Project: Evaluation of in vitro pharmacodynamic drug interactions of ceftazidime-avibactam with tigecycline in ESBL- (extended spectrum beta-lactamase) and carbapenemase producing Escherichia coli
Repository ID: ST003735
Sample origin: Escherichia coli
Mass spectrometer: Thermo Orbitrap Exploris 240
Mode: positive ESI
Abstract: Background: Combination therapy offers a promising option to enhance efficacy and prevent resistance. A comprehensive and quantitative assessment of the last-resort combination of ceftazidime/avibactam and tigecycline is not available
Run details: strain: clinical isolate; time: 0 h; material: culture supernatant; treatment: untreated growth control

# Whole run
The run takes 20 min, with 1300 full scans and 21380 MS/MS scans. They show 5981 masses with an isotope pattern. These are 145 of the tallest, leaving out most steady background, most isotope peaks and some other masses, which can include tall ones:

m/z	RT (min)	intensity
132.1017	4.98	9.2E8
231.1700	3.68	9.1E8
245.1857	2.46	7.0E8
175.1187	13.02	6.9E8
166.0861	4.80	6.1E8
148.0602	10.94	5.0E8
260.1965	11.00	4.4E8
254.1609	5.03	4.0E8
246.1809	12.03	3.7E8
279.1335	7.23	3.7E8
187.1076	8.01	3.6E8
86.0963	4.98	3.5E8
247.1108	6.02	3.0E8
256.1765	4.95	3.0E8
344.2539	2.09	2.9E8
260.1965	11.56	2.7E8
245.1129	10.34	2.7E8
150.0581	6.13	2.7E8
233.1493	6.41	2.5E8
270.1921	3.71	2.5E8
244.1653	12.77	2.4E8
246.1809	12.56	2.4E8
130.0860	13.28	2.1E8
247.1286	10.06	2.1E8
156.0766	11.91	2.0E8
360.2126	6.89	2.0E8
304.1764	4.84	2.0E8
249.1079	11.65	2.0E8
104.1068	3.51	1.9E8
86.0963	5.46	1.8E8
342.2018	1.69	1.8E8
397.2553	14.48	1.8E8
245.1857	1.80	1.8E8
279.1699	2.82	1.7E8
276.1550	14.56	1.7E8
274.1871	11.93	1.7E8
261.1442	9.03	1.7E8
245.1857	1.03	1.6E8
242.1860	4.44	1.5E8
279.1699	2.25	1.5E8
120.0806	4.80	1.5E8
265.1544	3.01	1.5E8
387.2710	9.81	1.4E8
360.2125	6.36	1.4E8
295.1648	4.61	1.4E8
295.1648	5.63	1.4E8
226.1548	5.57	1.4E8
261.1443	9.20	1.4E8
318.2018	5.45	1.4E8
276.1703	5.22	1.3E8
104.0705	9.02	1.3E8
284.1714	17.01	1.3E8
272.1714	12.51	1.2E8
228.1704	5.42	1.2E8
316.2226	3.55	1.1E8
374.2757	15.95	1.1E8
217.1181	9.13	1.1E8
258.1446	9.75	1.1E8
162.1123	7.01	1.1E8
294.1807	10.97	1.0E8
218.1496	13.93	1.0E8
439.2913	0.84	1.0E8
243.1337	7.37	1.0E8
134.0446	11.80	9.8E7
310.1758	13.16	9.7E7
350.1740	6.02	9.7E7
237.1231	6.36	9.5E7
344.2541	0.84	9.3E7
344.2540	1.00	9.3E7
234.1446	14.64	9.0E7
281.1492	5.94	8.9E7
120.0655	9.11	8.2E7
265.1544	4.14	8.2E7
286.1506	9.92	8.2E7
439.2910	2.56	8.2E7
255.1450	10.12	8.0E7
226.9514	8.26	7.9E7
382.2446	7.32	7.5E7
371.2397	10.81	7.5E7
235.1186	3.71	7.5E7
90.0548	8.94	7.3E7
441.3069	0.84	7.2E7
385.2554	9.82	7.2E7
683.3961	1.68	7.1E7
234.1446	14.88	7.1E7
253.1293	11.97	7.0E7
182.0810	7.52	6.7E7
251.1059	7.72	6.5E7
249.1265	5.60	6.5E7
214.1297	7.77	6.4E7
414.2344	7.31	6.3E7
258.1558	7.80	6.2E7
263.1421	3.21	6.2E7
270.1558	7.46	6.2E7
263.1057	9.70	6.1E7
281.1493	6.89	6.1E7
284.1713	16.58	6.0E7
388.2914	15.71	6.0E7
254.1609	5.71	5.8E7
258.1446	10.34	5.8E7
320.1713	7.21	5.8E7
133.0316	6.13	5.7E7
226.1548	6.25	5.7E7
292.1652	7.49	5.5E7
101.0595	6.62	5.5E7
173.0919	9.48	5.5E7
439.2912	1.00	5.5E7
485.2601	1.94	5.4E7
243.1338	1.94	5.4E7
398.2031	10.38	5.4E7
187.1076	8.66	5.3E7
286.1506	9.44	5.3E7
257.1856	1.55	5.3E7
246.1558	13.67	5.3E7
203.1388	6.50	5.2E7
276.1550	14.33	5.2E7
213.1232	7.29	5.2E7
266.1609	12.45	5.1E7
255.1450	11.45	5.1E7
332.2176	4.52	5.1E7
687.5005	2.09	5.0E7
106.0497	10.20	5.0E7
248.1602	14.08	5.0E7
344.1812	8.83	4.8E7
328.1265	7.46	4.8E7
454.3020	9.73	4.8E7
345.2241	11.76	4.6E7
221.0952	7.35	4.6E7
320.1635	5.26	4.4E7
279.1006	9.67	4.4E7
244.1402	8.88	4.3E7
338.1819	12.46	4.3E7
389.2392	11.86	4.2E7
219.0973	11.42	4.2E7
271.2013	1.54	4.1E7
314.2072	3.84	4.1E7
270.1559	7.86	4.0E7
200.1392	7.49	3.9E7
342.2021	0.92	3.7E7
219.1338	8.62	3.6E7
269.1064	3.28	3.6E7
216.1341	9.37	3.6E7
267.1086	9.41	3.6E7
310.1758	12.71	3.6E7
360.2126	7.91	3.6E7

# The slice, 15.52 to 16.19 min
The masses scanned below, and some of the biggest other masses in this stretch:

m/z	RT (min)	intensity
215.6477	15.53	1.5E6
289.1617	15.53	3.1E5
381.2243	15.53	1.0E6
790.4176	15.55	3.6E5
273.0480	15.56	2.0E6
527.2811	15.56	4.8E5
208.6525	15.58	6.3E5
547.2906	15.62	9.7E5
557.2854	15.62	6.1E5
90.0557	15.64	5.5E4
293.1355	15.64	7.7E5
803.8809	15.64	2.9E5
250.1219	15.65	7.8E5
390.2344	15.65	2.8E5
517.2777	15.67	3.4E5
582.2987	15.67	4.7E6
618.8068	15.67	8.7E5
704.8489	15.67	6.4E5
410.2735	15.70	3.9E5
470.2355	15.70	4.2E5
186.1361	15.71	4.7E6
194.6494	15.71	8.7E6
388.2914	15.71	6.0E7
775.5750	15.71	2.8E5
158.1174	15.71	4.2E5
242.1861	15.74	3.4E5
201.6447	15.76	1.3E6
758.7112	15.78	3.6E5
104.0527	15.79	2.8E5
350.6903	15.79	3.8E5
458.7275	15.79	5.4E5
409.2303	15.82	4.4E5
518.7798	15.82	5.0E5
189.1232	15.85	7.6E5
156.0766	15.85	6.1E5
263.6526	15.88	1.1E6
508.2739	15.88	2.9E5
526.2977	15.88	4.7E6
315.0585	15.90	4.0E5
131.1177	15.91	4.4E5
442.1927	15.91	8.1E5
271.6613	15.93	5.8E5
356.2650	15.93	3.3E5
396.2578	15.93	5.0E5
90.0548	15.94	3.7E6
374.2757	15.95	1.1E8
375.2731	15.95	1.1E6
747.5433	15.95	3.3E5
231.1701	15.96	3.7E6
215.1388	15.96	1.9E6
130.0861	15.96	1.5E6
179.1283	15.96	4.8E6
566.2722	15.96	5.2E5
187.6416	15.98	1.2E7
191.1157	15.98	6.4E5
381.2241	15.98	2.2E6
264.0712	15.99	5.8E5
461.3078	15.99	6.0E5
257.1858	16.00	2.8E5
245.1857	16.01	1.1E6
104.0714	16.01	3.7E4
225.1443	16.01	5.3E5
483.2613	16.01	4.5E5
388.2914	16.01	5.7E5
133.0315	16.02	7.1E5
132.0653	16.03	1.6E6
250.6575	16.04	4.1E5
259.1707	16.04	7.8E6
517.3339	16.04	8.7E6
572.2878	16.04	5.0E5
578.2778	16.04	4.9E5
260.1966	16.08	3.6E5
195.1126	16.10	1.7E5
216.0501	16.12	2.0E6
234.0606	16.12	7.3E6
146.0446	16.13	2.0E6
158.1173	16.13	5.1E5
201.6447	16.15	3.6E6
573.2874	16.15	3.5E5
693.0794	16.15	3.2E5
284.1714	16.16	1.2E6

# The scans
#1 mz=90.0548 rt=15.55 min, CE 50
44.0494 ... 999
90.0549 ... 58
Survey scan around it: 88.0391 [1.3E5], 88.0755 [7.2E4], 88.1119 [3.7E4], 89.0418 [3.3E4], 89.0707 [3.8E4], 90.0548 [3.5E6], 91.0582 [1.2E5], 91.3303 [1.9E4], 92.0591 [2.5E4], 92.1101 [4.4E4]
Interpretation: [M+H]+ of C3H7NO2; best candidate, uncertain: Alanine, CC(N)C(=O)O.
Peak assignments: 44.0494 = C2H6N+; 90.0549 = C3H8NO2+ (precursor)
Structure candidates for C3H7NO2 [M+H]+, most likely first: 0.51 Alanine, CC(N)C(=O)O; 0.13 Sarcosine, CNCC(=O)O; 0.36 other

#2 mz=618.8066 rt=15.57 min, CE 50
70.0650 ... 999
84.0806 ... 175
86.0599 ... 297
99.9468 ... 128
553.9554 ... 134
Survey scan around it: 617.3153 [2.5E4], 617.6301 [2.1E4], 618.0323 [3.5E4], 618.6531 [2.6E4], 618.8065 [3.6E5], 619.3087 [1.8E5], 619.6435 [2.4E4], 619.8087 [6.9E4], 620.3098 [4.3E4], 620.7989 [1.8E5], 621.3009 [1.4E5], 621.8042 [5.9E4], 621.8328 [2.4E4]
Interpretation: Small ions: 86.0599 C4H8NO+, 84.0806 C5H10N+, 70.0650 C4H8N+. Possible markers: 84.0806 (lysine or pipecolate immonium), 70.0650 (proline immonium). No formula scored well. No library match.

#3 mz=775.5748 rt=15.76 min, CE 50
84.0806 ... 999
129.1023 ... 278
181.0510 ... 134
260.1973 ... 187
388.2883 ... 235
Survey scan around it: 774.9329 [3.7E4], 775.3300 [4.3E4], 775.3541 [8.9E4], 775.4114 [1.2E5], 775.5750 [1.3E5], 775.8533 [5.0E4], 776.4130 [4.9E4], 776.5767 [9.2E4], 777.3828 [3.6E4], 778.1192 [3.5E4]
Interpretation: Tentative composition C36H75N10O8+. The spectrum may be mixed.
Peak assignments: 84.0806 = C5H10N+; 129.1023 = C6H13N2O+; 260.1973 = C12H26N3O3+

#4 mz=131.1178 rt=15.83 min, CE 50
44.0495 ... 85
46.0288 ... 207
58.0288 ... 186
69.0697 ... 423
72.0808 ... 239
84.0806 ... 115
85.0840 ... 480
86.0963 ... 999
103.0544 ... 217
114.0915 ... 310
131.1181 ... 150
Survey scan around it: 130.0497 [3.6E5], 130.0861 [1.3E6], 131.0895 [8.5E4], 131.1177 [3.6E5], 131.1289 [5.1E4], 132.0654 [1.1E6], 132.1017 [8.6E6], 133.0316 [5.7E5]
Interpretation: C6H15N2O+; most likely C6H14N2O as [M+H]+. No structure assigned.
Peak assignments: 44.0495 = C2H6N+; 46.0288 = CH4NO+; 58.0288 = C2H4NO+; 69.0697 = C5H9+; 72.0808 = C4H10N+; 84.0806 = C5H10N+; 86.0963 = C5H12N+; 114.0915 = C6H12NO+; 131.1181 = C6H15N2O+ (precursor)
Structure candidates for C6H14N2O [M+H]+, most likely first: 0.45 N-(5-aminopentyl)formamide, NCCCCCNC=O; 0.55 other

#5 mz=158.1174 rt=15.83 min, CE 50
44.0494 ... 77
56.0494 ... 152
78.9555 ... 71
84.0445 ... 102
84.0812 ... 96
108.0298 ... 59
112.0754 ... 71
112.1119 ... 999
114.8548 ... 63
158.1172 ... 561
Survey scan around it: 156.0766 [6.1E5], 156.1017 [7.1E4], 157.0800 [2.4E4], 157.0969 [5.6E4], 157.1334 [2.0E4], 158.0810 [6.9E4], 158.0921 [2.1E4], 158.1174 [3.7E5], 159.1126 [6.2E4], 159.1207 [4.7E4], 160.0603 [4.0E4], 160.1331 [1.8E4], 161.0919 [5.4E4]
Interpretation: C8H16NO2+; most likely C8H15NO2 as [M+H]+. No structure assigned. Likely class: Carboxylic acids and derivatives.
Peak assignments: 44.0494 = C2H6N+; 56.0494 = C3H6N+; 84.0445 = C4H6NO+; 84.0812 = C5H10N+; 112.0754 = C6H10NO+; 112.1119 = C7H14N+; 158.1172 = C8H16NO2+ (precursor)
Structure candidates for C8H15NO2 [M+H]+, most likely first: 0.18 2-(ethenylamino)-4-methylpentanoic acid, C=CNC(CC(C)C)C(=O)O; 0.09 2-methyl-4-(2-methylpropyl)-1,3-oxazolidin-5-one, CC(C)CC1NC(C)OC1=O; 0.06 2-(pentylideneamino)propanoic acid, CCCCC=NC(C)C(=O)O; 0.05 C=CNC(C(=O)O)C(C)CC (in silico); 0.62 other

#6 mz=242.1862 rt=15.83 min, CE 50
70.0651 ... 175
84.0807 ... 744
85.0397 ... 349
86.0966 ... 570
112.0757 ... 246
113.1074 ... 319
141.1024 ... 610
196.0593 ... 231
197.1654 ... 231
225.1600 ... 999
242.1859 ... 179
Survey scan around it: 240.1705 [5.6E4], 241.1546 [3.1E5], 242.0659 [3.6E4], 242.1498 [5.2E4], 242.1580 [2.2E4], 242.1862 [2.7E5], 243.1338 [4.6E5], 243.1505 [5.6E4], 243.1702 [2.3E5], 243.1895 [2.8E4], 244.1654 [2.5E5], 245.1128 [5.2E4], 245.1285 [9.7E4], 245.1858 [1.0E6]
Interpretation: C12H24N3O2+; most likely C12H23N3O2 as [M+H]+. No structure assigned.
Peak assignments: 70.0651 = C4H8N+; 84.0807 = C5H10N+; 85.0397 = C3H5N2O+; 86.0966 = C5H12N+; 112.0757 = C6H10NO+; 113.1074 = C6H13N2+; 141.1024 = C7H13N2O+; 197.1654 = C11H21N2O+; 225.1600 = C12H21N2O2+; 242.1859 = C12H24N3O2+ (precursor)
Structure candidates for C12H23N3O2 [M+H]+, most likely first: 0.34 3-(4-aminobutyl)-6-(2-methylpropyl)piperazine-2,5-dione, CC(C)CC1NC(=O)C(CCCCN)NC1=O; 0.12 3-(4-aminobutyl)-6-[(2S)-butan-2-yl]piperazine-2,5-dione, CCC(C)C1NC(=O)C(CCCCN)NC1=O (in silico); 0.54 other

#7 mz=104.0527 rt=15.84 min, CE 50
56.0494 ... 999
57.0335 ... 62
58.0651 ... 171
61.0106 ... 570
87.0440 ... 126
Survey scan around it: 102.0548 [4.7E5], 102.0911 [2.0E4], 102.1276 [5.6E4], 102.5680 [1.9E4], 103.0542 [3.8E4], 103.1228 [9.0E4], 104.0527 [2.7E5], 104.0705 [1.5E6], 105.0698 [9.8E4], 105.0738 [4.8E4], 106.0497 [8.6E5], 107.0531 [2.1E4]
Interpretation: Composition C4H10NS+; not identified further. May be an in-source fragment.
Peak assignments: 56.0494 = C3H6N+; 58.0651 = C3H8N+; 61.0106 = C2H5S+

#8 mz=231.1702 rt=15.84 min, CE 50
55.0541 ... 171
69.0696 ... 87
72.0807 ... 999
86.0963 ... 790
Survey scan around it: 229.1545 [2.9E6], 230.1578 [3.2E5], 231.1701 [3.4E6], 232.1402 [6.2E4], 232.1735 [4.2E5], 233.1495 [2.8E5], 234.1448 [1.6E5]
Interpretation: ValylIsoleucine, C11H22N2O3, [M+H]+, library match (level 2). SMILES CCC(C)C(NC(=O)C(N)C(C)C)C(=O)O Isomers are not excluded.
Peak assignments: 55.0541 = C4H7+; 72.0807 = C4H10N+; 86.0963 = C5H12N+

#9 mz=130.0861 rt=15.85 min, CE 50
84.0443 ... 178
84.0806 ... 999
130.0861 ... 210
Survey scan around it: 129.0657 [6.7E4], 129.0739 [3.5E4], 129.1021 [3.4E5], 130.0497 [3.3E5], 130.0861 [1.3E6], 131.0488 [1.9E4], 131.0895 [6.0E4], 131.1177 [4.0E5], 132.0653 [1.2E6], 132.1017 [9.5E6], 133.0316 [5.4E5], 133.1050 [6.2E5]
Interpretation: Composition C6H12NO2+; not identified further. Likely class: Carboxylic acids and derivatives. May be an in-source fragment.
Peak assignments: 84.0443 = C4H6NO+; 84.0806 = C5H10N+; 130.0861 = C6H12NO2+ (precursor)

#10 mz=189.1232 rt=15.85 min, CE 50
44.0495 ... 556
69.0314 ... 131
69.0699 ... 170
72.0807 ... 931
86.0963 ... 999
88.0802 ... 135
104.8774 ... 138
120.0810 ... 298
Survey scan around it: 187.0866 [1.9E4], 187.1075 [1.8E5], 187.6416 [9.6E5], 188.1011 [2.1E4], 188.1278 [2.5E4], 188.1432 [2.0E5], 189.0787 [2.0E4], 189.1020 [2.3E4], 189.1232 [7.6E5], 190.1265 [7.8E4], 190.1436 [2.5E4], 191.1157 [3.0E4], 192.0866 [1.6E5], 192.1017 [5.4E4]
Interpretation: Composition C8H17N2O3+; not identified further. Likely class: Carboxylic acids and derivatives. May be an in-source fragment.
Peak assignments: 44.0495 = C2H6N+; 69.0699 = C5H9+; 72.0807 = C4H10N+; 86.0963 = C5H12N+

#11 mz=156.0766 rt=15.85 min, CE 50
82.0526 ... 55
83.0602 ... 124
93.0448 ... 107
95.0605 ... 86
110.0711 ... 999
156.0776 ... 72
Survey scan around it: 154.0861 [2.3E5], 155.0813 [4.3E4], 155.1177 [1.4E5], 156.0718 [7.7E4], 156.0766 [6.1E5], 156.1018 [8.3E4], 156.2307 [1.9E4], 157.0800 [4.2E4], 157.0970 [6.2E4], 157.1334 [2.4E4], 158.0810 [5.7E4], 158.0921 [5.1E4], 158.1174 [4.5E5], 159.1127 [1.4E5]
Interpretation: Neutral formula C6H9N3O2 ([M+H]+); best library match histidine, SMILES c1(CC(N)C(=O)O)cnc[nH]1. Isomers are not excluded.
Peak assignments: 83.0602 = C4H7N2+ (piece *Cc1cnc[nH]1); 93.0448 = C5H5N2+; 95.0605 = C5H7N2+; 110.0711 = C5H8N3+ histidine immonium; 156.0776 = C6H10N3O2+ (precursor)

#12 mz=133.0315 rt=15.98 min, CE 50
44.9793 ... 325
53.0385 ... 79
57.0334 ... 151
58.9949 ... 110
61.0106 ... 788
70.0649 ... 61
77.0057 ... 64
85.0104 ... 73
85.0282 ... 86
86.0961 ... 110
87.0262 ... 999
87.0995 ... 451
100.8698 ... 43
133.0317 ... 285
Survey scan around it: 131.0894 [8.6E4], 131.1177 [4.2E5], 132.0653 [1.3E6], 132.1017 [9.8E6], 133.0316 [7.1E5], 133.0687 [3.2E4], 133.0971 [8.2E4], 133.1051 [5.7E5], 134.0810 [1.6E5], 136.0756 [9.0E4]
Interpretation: Losses from the precursor: CH2O2 to 87.0262. Small ions: 85.0282 C4H5O2+, 57.0334 C3H5O+, 53.0385 C4H5+. No formula scored well. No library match.

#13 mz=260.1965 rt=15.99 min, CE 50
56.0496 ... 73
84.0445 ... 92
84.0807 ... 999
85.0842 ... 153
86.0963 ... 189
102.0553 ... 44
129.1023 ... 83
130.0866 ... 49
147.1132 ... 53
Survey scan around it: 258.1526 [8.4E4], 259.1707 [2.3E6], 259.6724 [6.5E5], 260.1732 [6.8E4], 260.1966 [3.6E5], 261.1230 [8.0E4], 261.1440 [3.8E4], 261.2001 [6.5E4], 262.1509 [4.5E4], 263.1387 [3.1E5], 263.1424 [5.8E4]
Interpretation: C12H26N3O3+; most likely C12H25N3O3 as [M+H]+. No structure assigned.
Peak assignments: 56.0496 = C3H6N+; 84.0445 = C4H6NO+; 84.0807 = C5H10N+; 86.0963 = C5H12N+; 102.0553 = C4H8NO2+; 129.1023 = C6H13N2O+; 130.0866 = C6H12NO2+; 147.1132 = C6H15N2O2+
Structure candidates for C12H25N3O3 [M+H]+, most likely first: 0.09 Lysyl-Isoleucine, CCC(C)C(NC(=O)C(N)CCCCN)C(=O)O; 0.05 isoleucyl-lysine, CCC(C)C(N)C(=O)NC(CCCCN)C(=O)O; 0.05 H-Lys-Leu-OH, CC(C)CC(NC(=O)C(N)CCCCN)C(=O)O; 0.03 6-amino-2-(2-aminohexanoylamino)hexanoic acid, CCCCC(N)C(=O)NC(CCCCN)C(=O)O; 0.78 other

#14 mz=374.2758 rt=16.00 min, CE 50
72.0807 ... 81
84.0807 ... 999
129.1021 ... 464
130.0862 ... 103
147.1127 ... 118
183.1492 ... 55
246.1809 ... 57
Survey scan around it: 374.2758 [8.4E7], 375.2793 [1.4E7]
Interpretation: [M+H]+ of C17H35N5O4; a weak lead is lysylvalyllysine, CC(C)C(NC(=O)C(N)CCCCN)C(=O)NC(CCCCN)C(=O)O or something close to it.
Peak assignments: 72.0807 = C4H10N+; 84.0807 = C5H10N+; 129.1021 = C6H13N2O+; 130.0862 = C6H12NO2+; 147.1127 = C6H15N2O2+; 183.1492 = C10H19N2O+; 246.1809 = C11H24N3O3+

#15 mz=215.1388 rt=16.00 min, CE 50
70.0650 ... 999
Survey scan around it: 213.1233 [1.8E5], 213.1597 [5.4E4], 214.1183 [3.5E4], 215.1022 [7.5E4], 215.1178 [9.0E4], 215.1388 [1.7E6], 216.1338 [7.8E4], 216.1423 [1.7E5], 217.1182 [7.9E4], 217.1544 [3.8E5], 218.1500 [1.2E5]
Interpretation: [M+H]+ of C10H18N2O3; probably H-Pro-Val-OH, CC(C)C(NC(=O)C1CCCN1)C(=O)O or a near isomer.
Peak assignments: 70.0650 = C4H8N+

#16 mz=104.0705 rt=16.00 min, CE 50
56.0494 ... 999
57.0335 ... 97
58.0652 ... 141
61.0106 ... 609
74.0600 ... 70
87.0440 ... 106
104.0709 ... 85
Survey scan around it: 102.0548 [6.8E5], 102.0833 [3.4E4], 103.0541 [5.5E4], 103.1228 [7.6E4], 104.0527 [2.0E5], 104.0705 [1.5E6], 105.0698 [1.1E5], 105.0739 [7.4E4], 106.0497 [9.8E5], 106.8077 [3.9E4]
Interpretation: C4H10NO2+; most likely C4H9NO2 as [M+H]+. No structure assigned.
Peak assignments: 56.0494 = C3H6N+; 57.0335 = C3H5O+; 58.0652 = C3H8N+; 74.0600 = C3H8NO+; 87.0440 = C4H7O2+; 104.0709 = C4H10NO2+ (precursor)
Structure candidates for C4H9NO2 [M+H]+, most likely first: 0.11 (3-aminooxetan-3-yl)methanol, NC1(CO)COC1; 0.89 other

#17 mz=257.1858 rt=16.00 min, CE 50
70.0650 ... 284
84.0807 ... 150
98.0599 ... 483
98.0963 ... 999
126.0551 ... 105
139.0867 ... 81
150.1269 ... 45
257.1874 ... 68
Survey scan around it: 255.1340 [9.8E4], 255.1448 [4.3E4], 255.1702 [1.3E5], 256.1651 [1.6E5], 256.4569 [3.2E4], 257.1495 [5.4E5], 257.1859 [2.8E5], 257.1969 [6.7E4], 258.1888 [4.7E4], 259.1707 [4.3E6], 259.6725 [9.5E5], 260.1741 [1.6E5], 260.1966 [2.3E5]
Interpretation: Tentative composition C13H25N2O3+. The spectrum may be mixed.
Peak assignments: 70.0650 = C4H8N+; 84.0807 = C5H10N+; 98.0599 = C5H8NO+; 98.0963 = C6H12N+; 126.0551 = C6H8NO2+; 139.0867 = C7H11N2O+; 150.1269 = C10H16N+; 257.1874 = C13H25N2O3+ (precursor)

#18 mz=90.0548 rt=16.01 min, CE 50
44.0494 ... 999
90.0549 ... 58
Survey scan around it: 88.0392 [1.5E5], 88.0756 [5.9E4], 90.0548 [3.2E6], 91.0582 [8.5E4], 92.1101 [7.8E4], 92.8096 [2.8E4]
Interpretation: C3H8NO2+; most likely C3H7NO2 as [M+H]+. No structure assigned.
Peak assignments: 44.0494 = C2H6N+; 90.0549 = C3H8NO2+ (precursor)
Structure candidates for C3H7NO2 [M+H]+, most likely first: 0.34 Alanine, CC(N)C(=O)O; 0.03 Sarcosine, CNCC(=O)O; 0.63 other

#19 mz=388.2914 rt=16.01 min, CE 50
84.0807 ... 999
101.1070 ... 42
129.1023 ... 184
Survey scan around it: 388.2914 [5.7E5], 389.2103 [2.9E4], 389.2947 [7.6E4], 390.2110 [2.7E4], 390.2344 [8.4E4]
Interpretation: C18H38N5O4+; most likely C18H37N5O4 as [M+H]+. No structure assigned.
Peak assignments: 84.0807 = C5H10N+; 101.1070 = C5H13N2+; 129.1023 = C6H13N2O+
Structure candidates for C18H37N5O4 [M+H]+, most likely first: 0.13 lysylleucyllysine, CC(C)CC(NC(=O)C(N)CCCCN)C(=O)NC(CCCCN)C(=O)O; 0.04 leucyllysyllysine, CC(C)CC(N)C(=O)NC(CCCCN)C(=O)NC(CCCCN)C(=O)O; 0.04 lysylisoleucyllysine, CCC(C)C(NC(=O)C(N)CCCCN)C(=O)NC(CCCCN)C(=O)O; 0.79 other

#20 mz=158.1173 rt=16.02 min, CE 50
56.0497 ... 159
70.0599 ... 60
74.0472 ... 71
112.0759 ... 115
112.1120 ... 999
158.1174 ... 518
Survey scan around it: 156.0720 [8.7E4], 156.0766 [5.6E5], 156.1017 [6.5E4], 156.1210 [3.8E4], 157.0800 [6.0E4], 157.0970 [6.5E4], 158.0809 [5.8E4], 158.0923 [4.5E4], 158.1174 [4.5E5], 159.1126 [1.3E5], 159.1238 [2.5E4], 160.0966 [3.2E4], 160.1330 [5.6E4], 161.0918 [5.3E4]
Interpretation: C8H16NO2+; most likely C8H15NO2 as [M+H]+. No structure assigned.
Peak assignments: 56.0497 = C3H6N+; 112.0759 = C6H10NO+; 112.1120 = C7H14N+; 158.1174 = C8H16NO2+ (precursor)

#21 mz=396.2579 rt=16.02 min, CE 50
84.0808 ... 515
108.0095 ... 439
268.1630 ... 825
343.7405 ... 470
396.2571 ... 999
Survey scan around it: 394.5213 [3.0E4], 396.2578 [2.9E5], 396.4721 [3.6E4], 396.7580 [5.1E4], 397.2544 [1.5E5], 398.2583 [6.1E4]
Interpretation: Comes out with scan 14, and together they fit one molecule, C17H35N5O4, as [M+H]+ there and [M+Na]+ here. So this ion is probably C17H35N5NaO4+.
Peak assignments: 84.0808 = C5H10N+; 268.1630 = C11H23N3NaO3+; 396.2571 = C17H35N5NaO4+ (precursor)
Structure candidates for C17H35N5O4 [M+Na]+, most likely first: 0.22 lysylvalyllysine, CC(C)C(NC(=O)C(N)CCCCN)C(=O)NC(CCCCN)C(=O)O; 0.78 other

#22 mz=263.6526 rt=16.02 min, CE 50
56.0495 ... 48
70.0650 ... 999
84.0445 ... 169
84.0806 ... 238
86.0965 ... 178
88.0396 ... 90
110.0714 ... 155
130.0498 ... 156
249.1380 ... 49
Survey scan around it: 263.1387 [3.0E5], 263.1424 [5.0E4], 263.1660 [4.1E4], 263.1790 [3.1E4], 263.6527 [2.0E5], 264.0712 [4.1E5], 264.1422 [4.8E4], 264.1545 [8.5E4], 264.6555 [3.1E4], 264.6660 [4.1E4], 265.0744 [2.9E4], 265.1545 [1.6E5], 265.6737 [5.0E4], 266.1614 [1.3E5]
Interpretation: No formula scored well. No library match. The spectrum may be mixed.

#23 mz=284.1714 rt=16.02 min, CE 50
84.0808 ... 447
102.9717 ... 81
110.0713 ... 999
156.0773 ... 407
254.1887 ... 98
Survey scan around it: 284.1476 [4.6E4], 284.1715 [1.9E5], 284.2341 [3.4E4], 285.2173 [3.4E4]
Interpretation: [M+H]+ of C12H21N5O3; probably lysylhistidine, NCCCCC(N)C(=O)NC(Cc1cnc[nH]1)C(=O)O or a near isomer.
Peak assignments: 84.0808 = C5H10N+; 110.0713 = C5H8N3+; 156.0773 = C6H10N3O2+

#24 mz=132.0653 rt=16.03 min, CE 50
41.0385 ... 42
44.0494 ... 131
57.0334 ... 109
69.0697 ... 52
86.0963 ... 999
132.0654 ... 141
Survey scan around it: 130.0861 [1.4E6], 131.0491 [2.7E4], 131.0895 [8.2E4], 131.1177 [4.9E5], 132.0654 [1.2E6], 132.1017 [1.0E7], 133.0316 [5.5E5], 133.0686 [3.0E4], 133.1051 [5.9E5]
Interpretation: Composition C5H10NO3+; not identified further. Much of the strong signal is not assigned to this ion. The spectrum may be mixed.

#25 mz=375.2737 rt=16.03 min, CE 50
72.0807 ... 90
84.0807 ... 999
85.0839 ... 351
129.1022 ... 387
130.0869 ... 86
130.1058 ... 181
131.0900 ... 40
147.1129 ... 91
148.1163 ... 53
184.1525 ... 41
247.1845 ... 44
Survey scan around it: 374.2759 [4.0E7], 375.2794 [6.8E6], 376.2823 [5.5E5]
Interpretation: Small ions: 147.1129 C6H15N2O2+, 129.1022 C6H13N2O+, 84.0807 C5H10N+, 72.0807 C4H10N+. Possible markers: 84.0807 (lysine or pipecolate immonium). No formula scored well. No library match. The spectrum may be mixed.

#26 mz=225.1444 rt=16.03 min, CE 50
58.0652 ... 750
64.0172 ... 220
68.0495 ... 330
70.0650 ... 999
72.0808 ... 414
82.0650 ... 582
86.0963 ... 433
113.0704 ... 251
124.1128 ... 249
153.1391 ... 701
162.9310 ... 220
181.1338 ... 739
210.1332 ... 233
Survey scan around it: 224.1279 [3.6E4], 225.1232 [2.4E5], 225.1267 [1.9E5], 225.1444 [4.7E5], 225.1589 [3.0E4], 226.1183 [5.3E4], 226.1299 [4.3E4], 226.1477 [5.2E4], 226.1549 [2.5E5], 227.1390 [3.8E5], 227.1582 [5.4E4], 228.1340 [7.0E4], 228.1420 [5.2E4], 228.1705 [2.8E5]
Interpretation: Small ions: 86.0963 C5H12N+, 72.0808 C4H10N+, 58.0652 C3H8N+. Possible markers: 86.0963 (leucine or isoleucine immonium). No formula scored well. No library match.

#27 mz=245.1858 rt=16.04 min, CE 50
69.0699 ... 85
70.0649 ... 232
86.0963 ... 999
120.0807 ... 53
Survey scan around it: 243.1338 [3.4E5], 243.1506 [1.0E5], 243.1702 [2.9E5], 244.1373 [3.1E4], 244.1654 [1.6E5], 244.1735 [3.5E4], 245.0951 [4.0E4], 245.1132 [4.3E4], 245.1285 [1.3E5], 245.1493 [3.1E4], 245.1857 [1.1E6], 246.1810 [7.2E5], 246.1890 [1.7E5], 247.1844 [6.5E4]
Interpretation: [M+H]+ of C12H24N2O3; a weak lead is H-Leu-Ile-OH, CCC(C)C(NC(=O)C(N)CC(C)C)C(=O)O or something close to it.
Peak assignments: 69.0699 = C5H9+; 70.0649 = C4H8N+; 86.0963 = C5H12N+; 120.0807 = C8H10N+

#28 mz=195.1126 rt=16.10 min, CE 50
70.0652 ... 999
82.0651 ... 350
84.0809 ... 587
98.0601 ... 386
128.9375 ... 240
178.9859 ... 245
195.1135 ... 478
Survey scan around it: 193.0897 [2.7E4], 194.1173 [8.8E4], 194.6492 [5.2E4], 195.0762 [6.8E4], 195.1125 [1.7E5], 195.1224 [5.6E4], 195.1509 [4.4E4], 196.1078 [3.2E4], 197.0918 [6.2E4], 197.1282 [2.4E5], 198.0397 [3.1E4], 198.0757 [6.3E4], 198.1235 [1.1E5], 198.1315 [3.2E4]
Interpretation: C10H15N2O2+; most likely C10H14N2O2 as [M+H]+. No structure assigned. The spectrum may be mixed.
Peak assignments: 70.0652 = C4H8N+; 82.0651 = C5H8N+; 84.0809 = C5H10N+; 98.0601 = C5H8NO+; 195.1135 = C10H15N2O2+ (precursor)
Structure candidates for C10H14N2O2 [M+H]+, most likely first: 0.46 O=C1C2CCCN2C(=O)C2CCCN12; 0.54 other

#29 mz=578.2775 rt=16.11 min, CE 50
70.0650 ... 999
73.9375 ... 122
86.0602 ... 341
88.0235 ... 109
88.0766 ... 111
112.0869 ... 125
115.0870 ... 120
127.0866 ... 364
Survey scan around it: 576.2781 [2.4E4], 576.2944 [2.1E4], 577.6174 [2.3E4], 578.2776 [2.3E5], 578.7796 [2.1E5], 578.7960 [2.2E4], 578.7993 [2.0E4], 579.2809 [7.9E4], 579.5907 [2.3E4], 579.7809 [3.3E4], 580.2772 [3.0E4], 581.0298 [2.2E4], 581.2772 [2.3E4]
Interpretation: Small ions: 127.0866 C6H11N2O+, 112.0869 C5H10N3+, 86.0602 C4H8NO+, 70.0650 C4H8N+. Possible markers: 70.0650 (proline immonium). Ranked ion formulas (unconfirmed): C33H41ClN3O4+, score 0.09. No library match.

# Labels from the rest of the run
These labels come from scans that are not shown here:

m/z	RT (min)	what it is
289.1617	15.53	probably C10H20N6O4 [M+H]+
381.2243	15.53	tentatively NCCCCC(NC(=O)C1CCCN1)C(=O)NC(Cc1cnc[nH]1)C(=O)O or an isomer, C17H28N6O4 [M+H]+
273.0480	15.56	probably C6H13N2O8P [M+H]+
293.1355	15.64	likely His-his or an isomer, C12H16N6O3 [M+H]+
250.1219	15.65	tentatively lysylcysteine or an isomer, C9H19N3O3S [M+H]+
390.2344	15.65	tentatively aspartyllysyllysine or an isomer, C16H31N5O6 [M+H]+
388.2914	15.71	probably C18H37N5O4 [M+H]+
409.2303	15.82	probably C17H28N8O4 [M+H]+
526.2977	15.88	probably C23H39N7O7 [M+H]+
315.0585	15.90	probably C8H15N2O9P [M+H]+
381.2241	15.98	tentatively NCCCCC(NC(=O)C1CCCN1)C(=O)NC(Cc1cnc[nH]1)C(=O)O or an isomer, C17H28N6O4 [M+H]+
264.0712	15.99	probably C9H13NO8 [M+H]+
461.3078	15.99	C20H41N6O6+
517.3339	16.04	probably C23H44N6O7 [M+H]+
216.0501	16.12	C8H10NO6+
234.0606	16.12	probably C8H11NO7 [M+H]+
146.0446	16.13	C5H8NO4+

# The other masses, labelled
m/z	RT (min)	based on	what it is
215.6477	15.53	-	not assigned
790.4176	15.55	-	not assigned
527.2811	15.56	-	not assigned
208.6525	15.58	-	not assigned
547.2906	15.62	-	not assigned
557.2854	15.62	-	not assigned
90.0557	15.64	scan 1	tentatively Alanine, C3H7NO2 [M+H]+
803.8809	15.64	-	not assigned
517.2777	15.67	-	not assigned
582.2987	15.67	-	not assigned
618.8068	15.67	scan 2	not assigned
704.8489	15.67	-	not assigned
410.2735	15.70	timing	probably [M+Na]+ of the molecule that gives 388.2914 (C18H37N5O4)
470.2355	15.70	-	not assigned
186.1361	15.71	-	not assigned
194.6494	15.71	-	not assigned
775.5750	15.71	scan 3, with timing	probably [2M+H]+ of the molecule that gives 388.2914 (C18H37N5O4)
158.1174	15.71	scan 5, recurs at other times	probably C8H15NO2 [M+H]+ (perhaps background, or a peak's tail)
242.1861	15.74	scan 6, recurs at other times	probably C12H23N3O2 [M+H]+ (perhaps background, or a peak's tail)
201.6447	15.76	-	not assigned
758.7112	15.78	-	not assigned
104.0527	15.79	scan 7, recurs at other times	C4H10NS+ (perhaps background, or a peak's tail)
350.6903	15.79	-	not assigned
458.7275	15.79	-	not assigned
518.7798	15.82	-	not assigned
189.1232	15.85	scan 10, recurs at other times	C8H17N2O3+ (perhaps background, or a peak's tail)
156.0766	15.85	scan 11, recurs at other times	putatively histidine, C6H9N3O2 [M+H]+ (perhaps background, or a peak's tail)
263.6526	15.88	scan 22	not assigned
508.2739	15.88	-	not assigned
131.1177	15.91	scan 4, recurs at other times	probably C6H14N2O [M+H]+ (perhaps background, or a peak's tail)
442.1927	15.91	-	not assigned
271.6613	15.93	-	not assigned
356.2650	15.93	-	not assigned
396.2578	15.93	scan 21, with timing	probably [M+Na]+ of the molecule that gives 374.2757 (tentatively lysylvalyllysine or an isomer)
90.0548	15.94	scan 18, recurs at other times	probably C3H7NO2 [M+H]+ (perhaps background, or a peak's tail)
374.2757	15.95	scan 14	tentatively lysylvalyllysine or an isomer, C17H35N5O4 [M+H]+
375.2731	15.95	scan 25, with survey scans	probably an isotope peak of 374.2757
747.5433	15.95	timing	probably [2M+H]+ of the molecule that gives 374.2757 (tentatively lysylvalyllysine or an isomer)
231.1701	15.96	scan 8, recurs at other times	putatively ValylIsoleucine or an isomer, C11H22N2O3 [M+H]+ (perhaps background, or a peak's tail)
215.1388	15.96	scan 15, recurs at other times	likely H-Pro-Val-OH or an isomer, C10H18N2O3 [M+H]+ (perhaps background, or a peak's tail)
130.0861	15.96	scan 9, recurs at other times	C6H12NO2+ (perhaps background, or a peak's tail)
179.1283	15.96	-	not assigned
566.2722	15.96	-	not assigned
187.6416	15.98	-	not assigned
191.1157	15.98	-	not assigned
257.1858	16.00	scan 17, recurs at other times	tentatively C13H25N2O3+ (the spectrum may be mixed) (perhaps background, or a peak's tail)
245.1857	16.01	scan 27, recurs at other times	tentatively H-Leu-Ile-OH or an isomer, C12H24N2O3 [M+H]+ (perhaps background, or a peak's tail)
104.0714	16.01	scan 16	probably C4H9NO2 [M+H]+
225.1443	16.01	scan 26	not assigned
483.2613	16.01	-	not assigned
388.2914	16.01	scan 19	probably C18H37N5O4 [M+H]+
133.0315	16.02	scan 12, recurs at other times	not assigned (perhaps background, or a peak's tail)
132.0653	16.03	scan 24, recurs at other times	probably C5H10NO3+ (the spectrum may be mixed) (perhaps background, or a peak's tail)
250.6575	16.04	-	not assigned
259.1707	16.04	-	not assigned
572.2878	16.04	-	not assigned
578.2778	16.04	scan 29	not assigned
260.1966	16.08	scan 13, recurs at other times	probably C12H25N3O3 [M+H]+ (perhaps background, or a peak's tail)
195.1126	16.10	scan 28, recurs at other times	probably C10H14N2O2 [M+H]+ (the spectrum may be mixed) (perhaps background, or a peak's tail)
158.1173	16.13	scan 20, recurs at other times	probably C8H15NO2 [M+H]+ (perhaps background, or a peak's tail)
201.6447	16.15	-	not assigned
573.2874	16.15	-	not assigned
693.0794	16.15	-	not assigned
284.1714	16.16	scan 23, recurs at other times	likely lysylhistidine or an isomer, C12H21N5O3 [M+H]+ (perhaps background, or a peak's tail)

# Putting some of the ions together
- At 15.71 min, 3 masses probably come from one molecule, C18H37N5O4: 388.2914 [M+H]+, 410.2735 [M+Na]+ and 775.5750 [2M+H]+.
- At 15.95 min, 3 masses probably come from one molecule, tentatively lysylvalyllysine or an isomer (C17H35N5O4): 374.2757 [M+H]+, 396.2578 [M+Na]+ and 747.5433 [2M+H]+.